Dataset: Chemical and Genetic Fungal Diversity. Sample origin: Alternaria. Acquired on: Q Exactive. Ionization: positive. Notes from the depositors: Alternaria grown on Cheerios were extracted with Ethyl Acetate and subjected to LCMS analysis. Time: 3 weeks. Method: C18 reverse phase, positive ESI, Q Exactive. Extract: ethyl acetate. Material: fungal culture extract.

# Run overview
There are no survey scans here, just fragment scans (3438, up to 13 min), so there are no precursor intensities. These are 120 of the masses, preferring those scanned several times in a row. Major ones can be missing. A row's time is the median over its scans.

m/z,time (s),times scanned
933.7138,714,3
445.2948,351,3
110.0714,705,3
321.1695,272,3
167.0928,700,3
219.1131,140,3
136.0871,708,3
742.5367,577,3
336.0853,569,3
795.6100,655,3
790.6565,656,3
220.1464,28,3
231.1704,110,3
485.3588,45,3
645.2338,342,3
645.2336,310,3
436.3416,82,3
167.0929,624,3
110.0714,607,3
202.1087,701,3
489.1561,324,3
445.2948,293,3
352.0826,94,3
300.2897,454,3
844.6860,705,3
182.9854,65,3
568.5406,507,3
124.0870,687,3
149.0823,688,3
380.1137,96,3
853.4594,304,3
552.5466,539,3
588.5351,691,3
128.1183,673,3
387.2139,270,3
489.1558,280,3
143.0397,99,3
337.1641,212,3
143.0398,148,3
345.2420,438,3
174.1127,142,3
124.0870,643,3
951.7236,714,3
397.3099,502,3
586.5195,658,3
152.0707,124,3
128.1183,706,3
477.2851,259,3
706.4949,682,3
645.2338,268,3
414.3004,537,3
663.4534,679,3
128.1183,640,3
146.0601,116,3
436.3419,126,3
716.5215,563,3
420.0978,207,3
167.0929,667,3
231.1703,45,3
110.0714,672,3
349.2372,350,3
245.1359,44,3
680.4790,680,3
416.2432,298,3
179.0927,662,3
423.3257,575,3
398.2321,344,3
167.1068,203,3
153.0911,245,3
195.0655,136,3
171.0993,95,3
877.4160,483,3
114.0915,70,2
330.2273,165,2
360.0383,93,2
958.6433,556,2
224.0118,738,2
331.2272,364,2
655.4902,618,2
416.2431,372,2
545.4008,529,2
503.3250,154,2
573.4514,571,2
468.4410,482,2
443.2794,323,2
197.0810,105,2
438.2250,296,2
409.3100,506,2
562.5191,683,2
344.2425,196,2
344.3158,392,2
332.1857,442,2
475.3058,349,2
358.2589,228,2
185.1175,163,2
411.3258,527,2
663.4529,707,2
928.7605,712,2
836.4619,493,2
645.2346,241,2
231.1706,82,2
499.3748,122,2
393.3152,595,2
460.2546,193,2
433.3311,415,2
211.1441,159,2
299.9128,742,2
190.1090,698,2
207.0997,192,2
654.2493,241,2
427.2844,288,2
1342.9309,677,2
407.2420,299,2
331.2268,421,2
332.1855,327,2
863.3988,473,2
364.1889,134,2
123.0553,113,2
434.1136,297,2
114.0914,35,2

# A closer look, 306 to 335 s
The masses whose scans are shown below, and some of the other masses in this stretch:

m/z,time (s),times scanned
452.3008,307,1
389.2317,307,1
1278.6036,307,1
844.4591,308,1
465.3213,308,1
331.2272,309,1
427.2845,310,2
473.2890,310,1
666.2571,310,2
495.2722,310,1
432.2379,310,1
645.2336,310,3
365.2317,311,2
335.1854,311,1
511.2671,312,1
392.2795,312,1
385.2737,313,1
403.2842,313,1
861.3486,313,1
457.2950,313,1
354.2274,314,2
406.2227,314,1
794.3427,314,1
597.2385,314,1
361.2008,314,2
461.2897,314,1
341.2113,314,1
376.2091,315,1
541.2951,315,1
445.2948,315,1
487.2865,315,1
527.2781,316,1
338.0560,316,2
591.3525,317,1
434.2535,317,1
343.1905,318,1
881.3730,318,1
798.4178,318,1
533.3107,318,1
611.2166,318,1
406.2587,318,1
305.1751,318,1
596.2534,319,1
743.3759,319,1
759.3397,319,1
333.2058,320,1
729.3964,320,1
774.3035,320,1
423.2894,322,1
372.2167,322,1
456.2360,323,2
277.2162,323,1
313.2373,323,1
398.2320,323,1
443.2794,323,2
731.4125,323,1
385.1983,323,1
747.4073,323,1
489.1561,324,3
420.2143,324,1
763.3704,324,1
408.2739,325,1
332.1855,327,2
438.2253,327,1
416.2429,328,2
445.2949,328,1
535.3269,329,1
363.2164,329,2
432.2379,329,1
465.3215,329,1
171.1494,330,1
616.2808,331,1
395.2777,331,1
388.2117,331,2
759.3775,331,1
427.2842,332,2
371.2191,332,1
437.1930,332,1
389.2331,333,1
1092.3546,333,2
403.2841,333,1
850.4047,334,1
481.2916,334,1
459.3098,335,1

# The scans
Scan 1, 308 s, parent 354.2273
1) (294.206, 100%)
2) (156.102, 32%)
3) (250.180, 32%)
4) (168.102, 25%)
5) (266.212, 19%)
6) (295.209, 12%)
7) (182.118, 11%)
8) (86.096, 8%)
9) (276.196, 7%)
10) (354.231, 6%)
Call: C19H32NO5+; most likely C19H31NO5 as [M+H]+. No structure assigned. Estimated probability 0.94.
Peak assignments:
- 86.096 C5H12N+
- 156.102 C8H14NO2+
- 168.102 C9H14NO2+
- 182.118 C10H16NO2+
- 250.180 C15H24NO2+
- 266.212 C16H28NO2+ (C3H4O3 lost)
- 276.196 C17H26NO2+ (C2H6O3 lost)
- 294.206 C17H28NO3+ (C2H4O2 lost)
- 354.231 C19H32NO5+ (precursor)

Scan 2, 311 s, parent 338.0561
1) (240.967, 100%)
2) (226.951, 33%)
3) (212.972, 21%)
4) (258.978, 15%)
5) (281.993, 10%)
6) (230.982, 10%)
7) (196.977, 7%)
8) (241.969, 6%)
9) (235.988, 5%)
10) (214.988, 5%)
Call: Reads as inorganic or metal-containing ion. Estimated probability 0.80.

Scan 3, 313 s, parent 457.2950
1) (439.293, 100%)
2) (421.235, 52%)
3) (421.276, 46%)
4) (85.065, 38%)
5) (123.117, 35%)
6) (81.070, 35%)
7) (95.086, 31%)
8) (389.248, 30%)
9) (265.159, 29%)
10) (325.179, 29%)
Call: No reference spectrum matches. No confident formula. By mass alone: 123.117 C9H15+, 95.086 C7H11+, 85.065 C5H9O+, 81.070 C6H9+.

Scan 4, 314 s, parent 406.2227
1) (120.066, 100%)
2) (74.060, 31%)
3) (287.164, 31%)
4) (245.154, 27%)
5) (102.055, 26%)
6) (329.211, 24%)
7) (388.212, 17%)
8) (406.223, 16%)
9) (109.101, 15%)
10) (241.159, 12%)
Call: C22H32NO6+; most likely C22H31NO6 as [M+H]+. No structure assigned. Estimated probability 0.77.
Peak assignments:
- 74.060 C3H8NO+
- 102.055 C4H8NO2+
- 109.101 C8H13+
- 120.066 C4H10NO3+
- 241.159 C17H21O+
- 245.154 C16H21O2+
- 287.164 C18H23O3+
- 329.211 C21H29O3+ (CH3NO3 lost)
- 388.212 C22H30NO5+ (H2O lost)
- 406.223 C22H32NO6+ (precursor)

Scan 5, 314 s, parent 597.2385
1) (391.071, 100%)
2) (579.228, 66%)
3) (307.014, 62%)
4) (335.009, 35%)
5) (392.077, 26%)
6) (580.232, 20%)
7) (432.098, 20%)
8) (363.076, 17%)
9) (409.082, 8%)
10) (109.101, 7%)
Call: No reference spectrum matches. No confident formula. Neutral losses: H2O to 579.228. By mass alone: 109.101 C8H13+.

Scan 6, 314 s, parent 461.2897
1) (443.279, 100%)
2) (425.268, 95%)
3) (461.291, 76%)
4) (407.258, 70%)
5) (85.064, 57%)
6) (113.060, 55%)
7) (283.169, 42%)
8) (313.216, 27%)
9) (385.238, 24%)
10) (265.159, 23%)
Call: C27H41O6+; most likely C27H40O6 as [M+H]+. No structure assigned. Estimated probability 0.76.
Peak assignments:
- 85.064 C5H9O+
- 113.060 C6H9O2+
- 283.169 C19H23O2+
- 313.216 C21H29O2+
- 385.238 C24H33O4+ (C3H8O2 lost)
- 407.258 C27H35O3+ (3 H2O lost)
- 425.268 C27H37O4+ (2 H2O lost)
- 443.279 C27H39O5+ (H2O lost)
- 461.291 C27H41O6+ (precursor)

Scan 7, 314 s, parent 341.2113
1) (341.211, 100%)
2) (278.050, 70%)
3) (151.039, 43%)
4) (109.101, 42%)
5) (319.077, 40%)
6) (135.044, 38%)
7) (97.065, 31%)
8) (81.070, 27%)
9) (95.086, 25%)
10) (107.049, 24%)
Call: Composition C22H29O3+; not identified further. Estimated probability 1.00.
Peak assignments:
- 81.070 C6H9+
- 95.086 C7H11+
- 97.065 C6H9O+
- 107.049 C7H7O+
- 109.101 C8H13+
- 135.044 C8H7O2+
- 151.039 C8H7O3+
- 341.211 C22H29O3+ (precursor)

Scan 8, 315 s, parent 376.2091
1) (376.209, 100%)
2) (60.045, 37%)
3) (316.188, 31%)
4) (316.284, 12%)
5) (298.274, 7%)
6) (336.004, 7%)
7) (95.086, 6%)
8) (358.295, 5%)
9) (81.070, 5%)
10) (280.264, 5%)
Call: Appears at about the same time as scan 1, and together they fit one molecule, C19H31NO5, as [M+H]+ there and [M+Na]+ here. So this ion is probably C19H31NNaO5+.
Peak assignments:
- 60.045 C2H6NO+
- 81.070 C6H9+
- 95.086 C7H11+
- 316.188 C17H27NNaO3+ (C2H4O2 lost)
- 376.209 C19H31NNaO5+ (precursor)

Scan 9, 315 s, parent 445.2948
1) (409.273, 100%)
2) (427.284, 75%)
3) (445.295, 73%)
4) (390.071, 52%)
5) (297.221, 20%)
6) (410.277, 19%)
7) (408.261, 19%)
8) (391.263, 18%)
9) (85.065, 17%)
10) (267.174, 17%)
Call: C27H41O5+; most likely C27H40O5 as [M+H]+. No structure assigned. Estimated probability 0.80.
Peak assignments:
- 85.065 C5H9O+
- 267.174 C19H23O+
- 297.221 C21H29O+
- 391.263 C27H35O2+ (3 H2O lost)
- 409.273 C27H37O3+ (2 H2O lost)
- 427.284 C27H39O4+ (H2O lost)
- 445.295 C27H41O5+ (precursor)

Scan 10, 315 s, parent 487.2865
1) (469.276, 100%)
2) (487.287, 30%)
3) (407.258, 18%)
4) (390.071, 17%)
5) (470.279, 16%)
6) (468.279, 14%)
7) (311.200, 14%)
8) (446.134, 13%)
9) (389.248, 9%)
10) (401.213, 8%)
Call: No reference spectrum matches. No confident formula. Neutral losses: H2O to 469.276.

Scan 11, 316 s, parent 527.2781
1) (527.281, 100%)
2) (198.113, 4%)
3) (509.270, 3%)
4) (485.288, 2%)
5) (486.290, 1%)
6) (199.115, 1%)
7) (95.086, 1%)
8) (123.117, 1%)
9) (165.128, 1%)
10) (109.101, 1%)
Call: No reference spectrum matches. No confident formula. By mass alone: 165.128 C11H17O+, 123.117 C9H15+, 109.101 C8H13+, 95.086 C7H11+.

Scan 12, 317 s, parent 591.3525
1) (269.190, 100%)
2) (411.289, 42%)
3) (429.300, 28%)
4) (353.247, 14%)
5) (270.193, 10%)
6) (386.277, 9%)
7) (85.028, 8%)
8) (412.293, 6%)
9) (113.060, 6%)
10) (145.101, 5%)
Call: C33H51O9+; most likely C33H50O9 as [M+H]+. No structure assigned. Estimated probability 0.98. Likely class: Steroids and steroid derivatives.
Peak assignments:
- 85.028 C4H5O2+
- 113.060 C6H9O2+
- 145.101 C11H13+
- 269.190 C19H25O+
- 353.247 C24H33O2+
- 411.289 C27H39O3+
- 429.300 C27H41O4+

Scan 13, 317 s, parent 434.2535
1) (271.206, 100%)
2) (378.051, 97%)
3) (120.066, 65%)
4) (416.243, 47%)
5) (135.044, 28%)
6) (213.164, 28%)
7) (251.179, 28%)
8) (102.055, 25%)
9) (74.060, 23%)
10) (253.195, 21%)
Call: C24H36NO6+; most likely C24H35NO6 as [M+H]+. No structure assigned. Estimated probability 0.80.
Peak assignments:
- 74.060 C3H8NO+
- 102.055 C4H8NO2+
- 120.066 C4H10NO3+
- 135.044 C8H7O2+
- 213.164 C16H21+
- 251.179 C19H23+
- 253.195 C19H25+
- 271.206 C19H27O+
- 416.243 C24H34NO5+ (H2O lost)

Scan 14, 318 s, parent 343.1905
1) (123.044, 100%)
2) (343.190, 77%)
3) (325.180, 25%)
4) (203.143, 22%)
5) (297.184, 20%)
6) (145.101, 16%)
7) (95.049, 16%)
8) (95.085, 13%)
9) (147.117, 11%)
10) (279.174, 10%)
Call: Composition C21H27O4+; not identified further. Estimated probability 1.00.
Peak assignments:
- 95.049 C6H7O+
- 95.085 C7H11+
- 123.044 C7H7O2+
- 145.101 C11H13+
- 147.117 C11H15+
- 203.143 C14H19O+
- 279.174 C20H23O+ (CH2O2 + H2O lost)
- 297.184 C20H25O2+ (CH2O2 lost)
- 325.180 C21H25O3+ (H2O lost)
- 343.190 C21H27O4+ (precursor)

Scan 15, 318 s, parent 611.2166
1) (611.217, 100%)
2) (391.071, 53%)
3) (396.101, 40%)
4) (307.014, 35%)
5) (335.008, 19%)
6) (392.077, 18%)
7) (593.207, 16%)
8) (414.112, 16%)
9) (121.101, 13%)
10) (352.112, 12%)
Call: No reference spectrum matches. Tentative formulas, best first: C30H35N4O8S+ 0.10. Neutral losses: H2O to 593.207.

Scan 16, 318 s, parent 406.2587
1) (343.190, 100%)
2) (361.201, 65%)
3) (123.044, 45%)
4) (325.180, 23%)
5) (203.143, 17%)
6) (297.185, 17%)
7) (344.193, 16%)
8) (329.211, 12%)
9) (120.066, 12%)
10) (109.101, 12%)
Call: C23H36NO5+; most likely C23H32O5 as [M+NH4]+. No structure assigned. Estimated probability 0.98.
Peak assignments:
- 109.101 C8H13+
- 123.044 C7H7O2+
- 203.143 C14H19O+
- 297.185 C20H25O2+
- 325.180 C21H25O3+
- 329.211 C21H29O3+ (C2H7NO2 lost)
- 343.190 C21H27O4+
- 361.201 C21H29O5+ (C2H7N lost)

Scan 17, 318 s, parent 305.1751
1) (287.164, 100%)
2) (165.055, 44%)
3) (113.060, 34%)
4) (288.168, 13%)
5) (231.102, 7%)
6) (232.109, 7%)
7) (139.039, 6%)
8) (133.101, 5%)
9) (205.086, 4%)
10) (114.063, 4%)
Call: Composition C18H25O4+; not identified further. Estimated probability 1.00.
Peak assignments:
- 113.060 C6H9O2+
- 133.101 C10H13+
- 139.039 C7H7O3+
- 165.055 C9H9O3+
- 205.086 C12H13O3+
- 231.102 C14H15O3+ (C4H10O lost)
- 287.164 C18H23O3+ (H2O lost)

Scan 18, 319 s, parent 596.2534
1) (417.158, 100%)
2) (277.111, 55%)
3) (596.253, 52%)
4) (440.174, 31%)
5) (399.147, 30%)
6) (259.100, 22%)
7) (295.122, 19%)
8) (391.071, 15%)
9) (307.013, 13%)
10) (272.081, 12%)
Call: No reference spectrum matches. No confident formula.

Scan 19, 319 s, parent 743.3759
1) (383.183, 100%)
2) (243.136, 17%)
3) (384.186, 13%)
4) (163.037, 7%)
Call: Best ion formula, uncertain: C42H56NaO10+. Estimated probability 0.87. Likely class: Naphthopyrans.
Peak assignments:
- 163.037 C7H8NaO3+
- 243.136 C14H20NaO2+
- 383.183 C21H28NaO5+

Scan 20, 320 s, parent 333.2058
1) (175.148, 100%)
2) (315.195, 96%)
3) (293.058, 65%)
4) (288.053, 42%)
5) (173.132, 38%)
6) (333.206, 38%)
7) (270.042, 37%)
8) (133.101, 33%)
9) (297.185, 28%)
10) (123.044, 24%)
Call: C20H29O4+; most likely C20H28O4 as [M+H]+. No structure assigned. Estimated probability 0.88.
Peak assignments:
- 123.044 C7H7O2+
- 133.101 C10H13+
- 173.132 C13H17+
- 175.148 C13H19+
- 297.185 C20H25O2+ (2 H2O lost)
- 315.195 C20H27O3+ (H2O lost)
- 333.206 C20H29O4+ (precursor)

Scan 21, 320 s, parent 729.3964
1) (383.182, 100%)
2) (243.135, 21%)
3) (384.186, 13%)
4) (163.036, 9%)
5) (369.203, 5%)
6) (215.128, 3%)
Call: Best ion formula, uncertain: C42H58NaO9+. This ion alone may not settle the call. Estimated probability 0.80.
Peak assignments:
- 163.036 C7H8NaO3+
- 243.135 C14H20NaO2+
- 369.203 C21H30NaO4+
- 383.182 C21H28NaO5+

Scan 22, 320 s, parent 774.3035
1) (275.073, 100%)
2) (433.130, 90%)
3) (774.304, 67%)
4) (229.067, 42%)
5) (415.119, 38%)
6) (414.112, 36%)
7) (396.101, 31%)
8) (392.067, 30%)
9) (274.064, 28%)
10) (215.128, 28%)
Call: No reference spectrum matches. No confident formula.

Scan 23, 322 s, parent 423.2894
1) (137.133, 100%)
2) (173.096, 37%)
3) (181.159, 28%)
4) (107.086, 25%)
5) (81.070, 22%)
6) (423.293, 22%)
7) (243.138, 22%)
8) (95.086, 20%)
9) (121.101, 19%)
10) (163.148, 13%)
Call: Best ion formula, uncertain: C28H39O3+. Estimated probability 0.81.
Peak assignments:
- 81.070 C6H9+
- 95.086 C7H11+
- 107.086 C8H11+
- 137.133 C10H17+
- 163.148 C12H19+
- 173.096 C12H13O+
- 181.159 C12H21O+
- 243.138 C16H19O2+
- 423.293 C28H39O3+ (precursor)

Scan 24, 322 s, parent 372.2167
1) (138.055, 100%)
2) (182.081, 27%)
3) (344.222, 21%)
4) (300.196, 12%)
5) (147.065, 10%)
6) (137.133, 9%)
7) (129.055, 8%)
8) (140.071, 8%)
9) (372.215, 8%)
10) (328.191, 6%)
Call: Composition C22H30NO4+; not identified further. Estimated probability 0.95.
Peak assignments:
- 129.055 C6H9O3+
- 137.133 C10H17+
- 138.055 C7H8NO2+
- 140.071 C7H10NO2+
- 147.065 C6H11O4+
- 182.081 C9H12NO3+
- 300.196 C19H26NO2+ (C3H4O2 lost)
- 328.191 C20H26NO3+ (C2H4O lost)
- 344.222 C21H30NO3+ (CO lost)
- 372.215 C22H30NO4+ (precursor)

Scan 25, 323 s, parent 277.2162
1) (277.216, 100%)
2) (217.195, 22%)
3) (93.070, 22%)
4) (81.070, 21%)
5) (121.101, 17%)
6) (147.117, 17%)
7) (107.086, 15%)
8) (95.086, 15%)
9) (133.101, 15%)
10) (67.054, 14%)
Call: Composition C18H29O2+; not identified further. Estimated probability 1.00.
Peak assignments:
- 67.054 C5H7+
- 81.070 C6H9+
- 93.070 C7H9+
- 95.086 C7H11+
- 107.086 C8H11+
- 133.101 C10H13+
- 147.117 C11H15+
- 217.195 C16H25+ (C2H4O2 lost)
- 277.216 C18H29O2+ (precursor)

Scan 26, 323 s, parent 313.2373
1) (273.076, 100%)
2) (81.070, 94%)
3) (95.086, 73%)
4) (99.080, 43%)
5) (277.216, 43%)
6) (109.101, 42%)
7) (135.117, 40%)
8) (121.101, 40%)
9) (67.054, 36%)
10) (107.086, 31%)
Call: Composition C18H33O4+; not identified further. Estimated probability 1.00.
Peak assignments:
- 67.054 C5H7+
- 81.070 C6H9+
- 95.086 C7H11+
- 99.080 C6H11O+
- 107.086 C8H11+
- 109.101 C8H13+
- 135.117 C10H15+
- 277.216 C18H29O2+ (2 H2O lost)

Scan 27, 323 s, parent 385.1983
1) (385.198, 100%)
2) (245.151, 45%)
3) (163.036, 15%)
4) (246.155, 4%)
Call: C21H30NaO5+; most likely C21H30O5 as [M+Na]+. No structure assigned. Estimated probability 0.72.
Chance of each structure for C21H30O5 [M+Na]+:
- Talarolutin A, CC1CC(=O)C2=C(O1)OC1(C)CCC3C(C)(C)C(O)CC(=O)C3(C)C1C2: 0.06
- CC1CC(=O)C2=C(O1)OC1(C)CCC3(O)C(C)(C)CCC(=O)C3(C)C1C2: 0.04
- something else: 0.90
Peak assignments:
- 163.036 C7H8NaO3+
- 245.151 C14H22NaO2+
- 385.198 C21H30NaO5+ (precursor)

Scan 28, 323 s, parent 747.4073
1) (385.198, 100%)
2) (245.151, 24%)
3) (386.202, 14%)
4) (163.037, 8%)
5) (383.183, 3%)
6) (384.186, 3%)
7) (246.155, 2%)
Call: Appears at about the same time as scan 27, and together they fit one molecule, C21H30O5, as [M+Na]+ there and [2M+Na]+ here. So this ion is probably C42H60NaO10+.
Peak assignments:
- 163.037 C7H8NaO3+
- 245.151 C14H22NaO2+
- 385.198 C21H30NaO5+

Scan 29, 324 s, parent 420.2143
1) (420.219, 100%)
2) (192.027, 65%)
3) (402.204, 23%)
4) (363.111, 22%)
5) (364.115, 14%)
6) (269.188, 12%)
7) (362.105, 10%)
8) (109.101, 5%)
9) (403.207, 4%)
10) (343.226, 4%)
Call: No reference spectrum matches. No confident formula. Neutral losses: H2O to 402.204. By mass alone: 109.101 C8H13+.

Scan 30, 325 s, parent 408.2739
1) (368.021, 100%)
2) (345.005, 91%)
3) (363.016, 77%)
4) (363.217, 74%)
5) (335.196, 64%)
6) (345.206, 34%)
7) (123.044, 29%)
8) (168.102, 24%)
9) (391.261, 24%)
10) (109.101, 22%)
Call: Best ion formula, uncertain: C23H38NO5+. Estimated probability 0.57.
Peak assignments:
- 109.101 C8H13+
- 123.044 C7H7O2+
- 168.102 C9H14NO2+
- 345.206 C21H29O4+
- 363.217 C21H31O5+ (C2H7N lost)

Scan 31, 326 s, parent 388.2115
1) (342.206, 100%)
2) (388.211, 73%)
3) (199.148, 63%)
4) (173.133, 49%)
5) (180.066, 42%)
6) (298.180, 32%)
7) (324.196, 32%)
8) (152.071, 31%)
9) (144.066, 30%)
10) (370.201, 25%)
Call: Composition C22H30NO5+; not identified further. Estimated probability 1.00.
Peak assignments:
- 144.066 C6H10NO3+
- 152.071 C8H10NO2+
- 173.133 C13H17+
- 180.066 C9H10NO3+
- 199.148 C15H19+
- 298.180 C19H24NO2+ (C3H6O3 lost)
- 324.196 C21H26NO2+ (CH2O2 + H2O lost)
- 342.206 C21H28NO3+ (CH2O2 lost)
- 370.201 C22H28NO4+ (H2O lost)
- 388.211 C22H30NO5+ (precursor)

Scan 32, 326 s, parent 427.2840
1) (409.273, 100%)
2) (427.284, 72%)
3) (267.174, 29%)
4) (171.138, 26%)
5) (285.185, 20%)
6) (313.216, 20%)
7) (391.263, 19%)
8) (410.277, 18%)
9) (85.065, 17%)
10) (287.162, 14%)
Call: Composition C27H39O4+; not identified further. Estimated probability 1.00.
Peak assignments:
- 85.065 C5H9O+
- 171.138 C10H19O2+
- 267.174 C19H23O+
- 285.185 C19H25O2+
- 313.216 C21H29O2+
- 391.263 C27H35O2+ (2 H2O lost)
- 409.273 C27H37O3+ (H2O lost)
- 427.284 C27H39O4+ (precursor)

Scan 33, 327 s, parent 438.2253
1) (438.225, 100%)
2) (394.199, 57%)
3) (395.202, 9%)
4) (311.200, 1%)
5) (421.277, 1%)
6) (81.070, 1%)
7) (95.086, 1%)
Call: C24H33NNaO5+; most likely C24H33NO5 as [M+Na]+. No structure assigned. Estimated probability 0.92.
Peak assignments:
- 394.199 C22H29NNaO4+ (C2H4O lost)
- 438.225 C24H33NNaO5+ (precursor)

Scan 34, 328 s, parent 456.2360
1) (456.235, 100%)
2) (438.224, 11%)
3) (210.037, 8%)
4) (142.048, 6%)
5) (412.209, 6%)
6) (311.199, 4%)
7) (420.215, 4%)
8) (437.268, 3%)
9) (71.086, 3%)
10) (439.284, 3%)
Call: C24H35NNaO6+; most likely C24H35NO6 as [M+Na]+. No structure assigned. Estimated probability 0.96.
Peak assignments:
- 71.086 C5H11+
- 142.048 C4H9NNaO3+
- 210.037 C7H9NNaO5+
- 311.199 C19H28NaO2+
- 412.209 C22H31NNaO5+ (C2H4O lost)
- 438.224 C24H33NNaO5+ (H2O lost)
- 456.235 C24H35NNaO6+ (precursor)

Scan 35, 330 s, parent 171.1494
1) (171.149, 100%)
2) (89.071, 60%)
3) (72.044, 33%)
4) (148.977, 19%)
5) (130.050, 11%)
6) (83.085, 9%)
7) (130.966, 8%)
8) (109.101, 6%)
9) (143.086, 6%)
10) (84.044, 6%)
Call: Tentatively 3-Cyclohexyl-1,1-dimethylurea, CN(C)C(=O)NC1CCCCC1 (C9H18N2O, [M+H]+). Estimated probability 0.51.
Chance of each structure for C9H18N2O [M+H]+:
- 3-Cyclohexyl-1,1-dimethylurea, CN(C)C(=O)NC1CCCCC1: 0.51
- something else: 0.49
Peak assignments:
- 72.044 C3H6NO+ (C6H13N lost)
- 83.085 C6H11+ (C3H8N2O lost)
- 84.044 C4H6NO+ (C5H13N lost)
- 89.071 C3H9N2O+ (C6H10 lost)
- 109.101 C8H13+ (CH6N2O lost)
- 171.149 C9H19N2O+ (precursor)

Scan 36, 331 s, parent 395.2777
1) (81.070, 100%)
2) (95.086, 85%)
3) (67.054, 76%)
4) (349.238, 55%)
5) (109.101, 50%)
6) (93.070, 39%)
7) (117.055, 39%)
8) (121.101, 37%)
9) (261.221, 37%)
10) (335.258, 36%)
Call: C23H39O5+; most likely C23H38O5 as [M+H]+. No structure assigned. Estimated probability 0.91.
Peak assignments:
- 67.054 C5H7+
- 81.070 C6H9+
- 93.070 C7H9+
- 95.086 C7H11+
- 109.101 C8H13+
- 117.055 C5H9O3+
- 261.221 C18H29O+
- 335.258 C21H35O3+ (C2H4O2 lost)
- 349.238 C21H33O4+ (C2H6O lost)

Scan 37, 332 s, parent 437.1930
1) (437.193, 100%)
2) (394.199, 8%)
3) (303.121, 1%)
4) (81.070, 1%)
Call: Best ion formula, uncertain: C24H30NaO6+.

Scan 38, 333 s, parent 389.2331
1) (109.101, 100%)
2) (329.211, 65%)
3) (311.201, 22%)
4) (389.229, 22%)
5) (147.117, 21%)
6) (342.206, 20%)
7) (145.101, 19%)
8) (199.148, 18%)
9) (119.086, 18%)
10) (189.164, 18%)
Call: C23H33O5+; most likely C23H32O5 as [M+H]+. No structure assigned. Estimated probability 0.82. Likely class: Prenol lipids.
Peak assignments:
- 109.101 C8H13+
- 119.086 C9H11+
- 145.101 C11H13+
- 147.117 C11H15+
- 189.164 C14H21+
- 199.148 C15H19+
- 311.201 C21H27O2+ (C2H6O3 lost)
- 329.211 C21H29O3+ (C2H4O2 lost)
- 389.229 C23H33O5+ (precursor)

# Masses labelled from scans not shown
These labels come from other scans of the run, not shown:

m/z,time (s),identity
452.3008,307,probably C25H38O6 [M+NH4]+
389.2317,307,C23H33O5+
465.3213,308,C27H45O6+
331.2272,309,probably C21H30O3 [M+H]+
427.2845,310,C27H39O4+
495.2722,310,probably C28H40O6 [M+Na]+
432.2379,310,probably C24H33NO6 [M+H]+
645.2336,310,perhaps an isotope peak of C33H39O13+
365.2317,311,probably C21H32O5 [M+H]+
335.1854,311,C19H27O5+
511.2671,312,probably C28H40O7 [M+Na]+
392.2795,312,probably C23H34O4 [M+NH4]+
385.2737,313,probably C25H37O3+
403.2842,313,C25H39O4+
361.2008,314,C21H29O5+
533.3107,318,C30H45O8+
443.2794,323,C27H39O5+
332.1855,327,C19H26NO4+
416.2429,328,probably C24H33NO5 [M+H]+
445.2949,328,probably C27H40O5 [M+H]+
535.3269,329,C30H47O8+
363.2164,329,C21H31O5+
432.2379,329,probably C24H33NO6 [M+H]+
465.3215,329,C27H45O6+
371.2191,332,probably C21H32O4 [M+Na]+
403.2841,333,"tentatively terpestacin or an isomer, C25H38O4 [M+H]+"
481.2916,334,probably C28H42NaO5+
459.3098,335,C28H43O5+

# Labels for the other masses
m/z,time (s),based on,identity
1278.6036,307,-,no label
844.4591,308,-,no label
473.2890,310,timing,probably [M+H]+ of the molecule that gives 495.2722 (C28H40O6)
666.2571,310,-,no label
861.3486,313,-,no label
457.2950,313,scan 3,no label
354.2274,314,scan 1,probably C19H31NO5 [M+H]+
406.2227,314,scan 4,probably C22H31NO6 [M+H]+
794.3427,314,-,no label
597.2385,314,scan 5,no label
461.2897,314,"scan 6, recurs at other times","probably C27H40O6 [M+H]+ (perhaps background, or a peak's tail)"
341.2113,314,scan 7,C22H29O3+
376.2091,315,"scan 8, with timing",probably [M+Na]+ of the molecule that gives 354.2274 (C19H31NO5)
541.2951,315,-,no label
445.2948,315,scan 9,probably C27H40O5 [M+H]+
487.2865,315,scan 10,no label
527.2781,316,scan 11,no label
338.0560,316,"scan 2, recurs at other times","probably an inorganic or metal-containing ion (perhaps background, or a peak's tail)"
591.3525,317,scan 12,probably C33H50O9 [M+H]+
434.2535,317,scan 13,probably C24H35NO6 [M+H]+
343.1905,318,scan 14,C21H27O4+
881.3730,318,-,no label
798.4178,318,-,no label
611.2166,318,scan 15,no label
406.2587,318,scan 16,probably C23H32O5 [M+NH4]+
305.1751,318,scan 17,C18H25O4+
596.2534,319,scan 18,no label
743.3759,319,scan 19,tentatively C42H56NaO10+
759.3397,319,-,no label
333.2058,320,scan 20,probably C20H28O4 [M+H]+
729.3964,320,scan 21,tentatively C42H58NaO9+
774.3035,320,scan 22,no label
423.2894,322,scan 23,tentatively C28H39O3+
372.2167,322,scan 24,C22H30NO4+
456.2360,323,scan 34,probably C24H35NO6 [M+Na]+
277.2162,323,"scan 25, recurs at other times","C18H29O2+ (perhaps background, or a peak's tail)"
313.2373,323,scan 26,C18H33O4+
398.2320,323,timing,probably [M+H-H2O]+ of the molecule that gives 416.2429 (C24H33NO5)
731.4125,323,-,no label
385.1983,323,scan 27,probably C21H30O5 [M+Na]+
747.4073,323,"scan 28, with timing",probably [2M+Na]+ of the molecule that gives 385.1983 (C21H30O5)
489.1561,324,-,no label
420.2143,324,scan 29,no label
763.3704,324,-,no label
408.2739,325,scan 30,tentatively C23H38NO5+
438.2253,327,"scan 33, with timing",probably [M+Na]+ of the molecule that gives 416.2429 (C24H33NO5)
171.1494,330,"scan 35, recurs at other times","tentatively 3-Cyclohexyl-1,1-dimethylurea, C9H18N2O [M+H]+ (perhaps background, or a peak's tail)"
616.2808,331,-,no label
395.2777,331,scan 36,probably C23H38O5 [M+H]+
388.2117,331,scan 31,C22H30NO5+
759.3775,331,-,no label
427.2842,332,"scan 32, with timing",probably [M+H-H2O]+ of the molecule that gives 445.2949 (C27H40O5)
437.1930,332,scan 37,tentatively C24H30NaO6+
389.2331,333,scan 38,probably C23H32O5 [M+H]+
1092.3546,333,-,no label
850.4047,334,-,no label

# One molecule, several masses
- At 310 s, 2 masses probably come from one molecule, C28H40O6: 495.2722 [M+Na]+ and 473.2890 [M+H]+.
- At 314 s, 2 masses probably come from one molecule, C19H31NO5: 354.2274 [M+H]+ and 376.2091 [M+Na]+.
- At 323 s, 2 masses probably come from one molecule, C21H30O5: 385.1983 [M+Na]+ and 747.4073 [2M+Na]+.
- At 328 s, 3 masses probably come from one molecule, C24H33NO5: 416.2429 [M+H]+, 438.2253 [M+Na]+ and 398.2320 [M+H-H2O]+.
- At 328 s, 2 masses probably come from one molecule, C27H40O5: 445.2949 [M+H]+ and 427.2842 [M+H-H2O]+.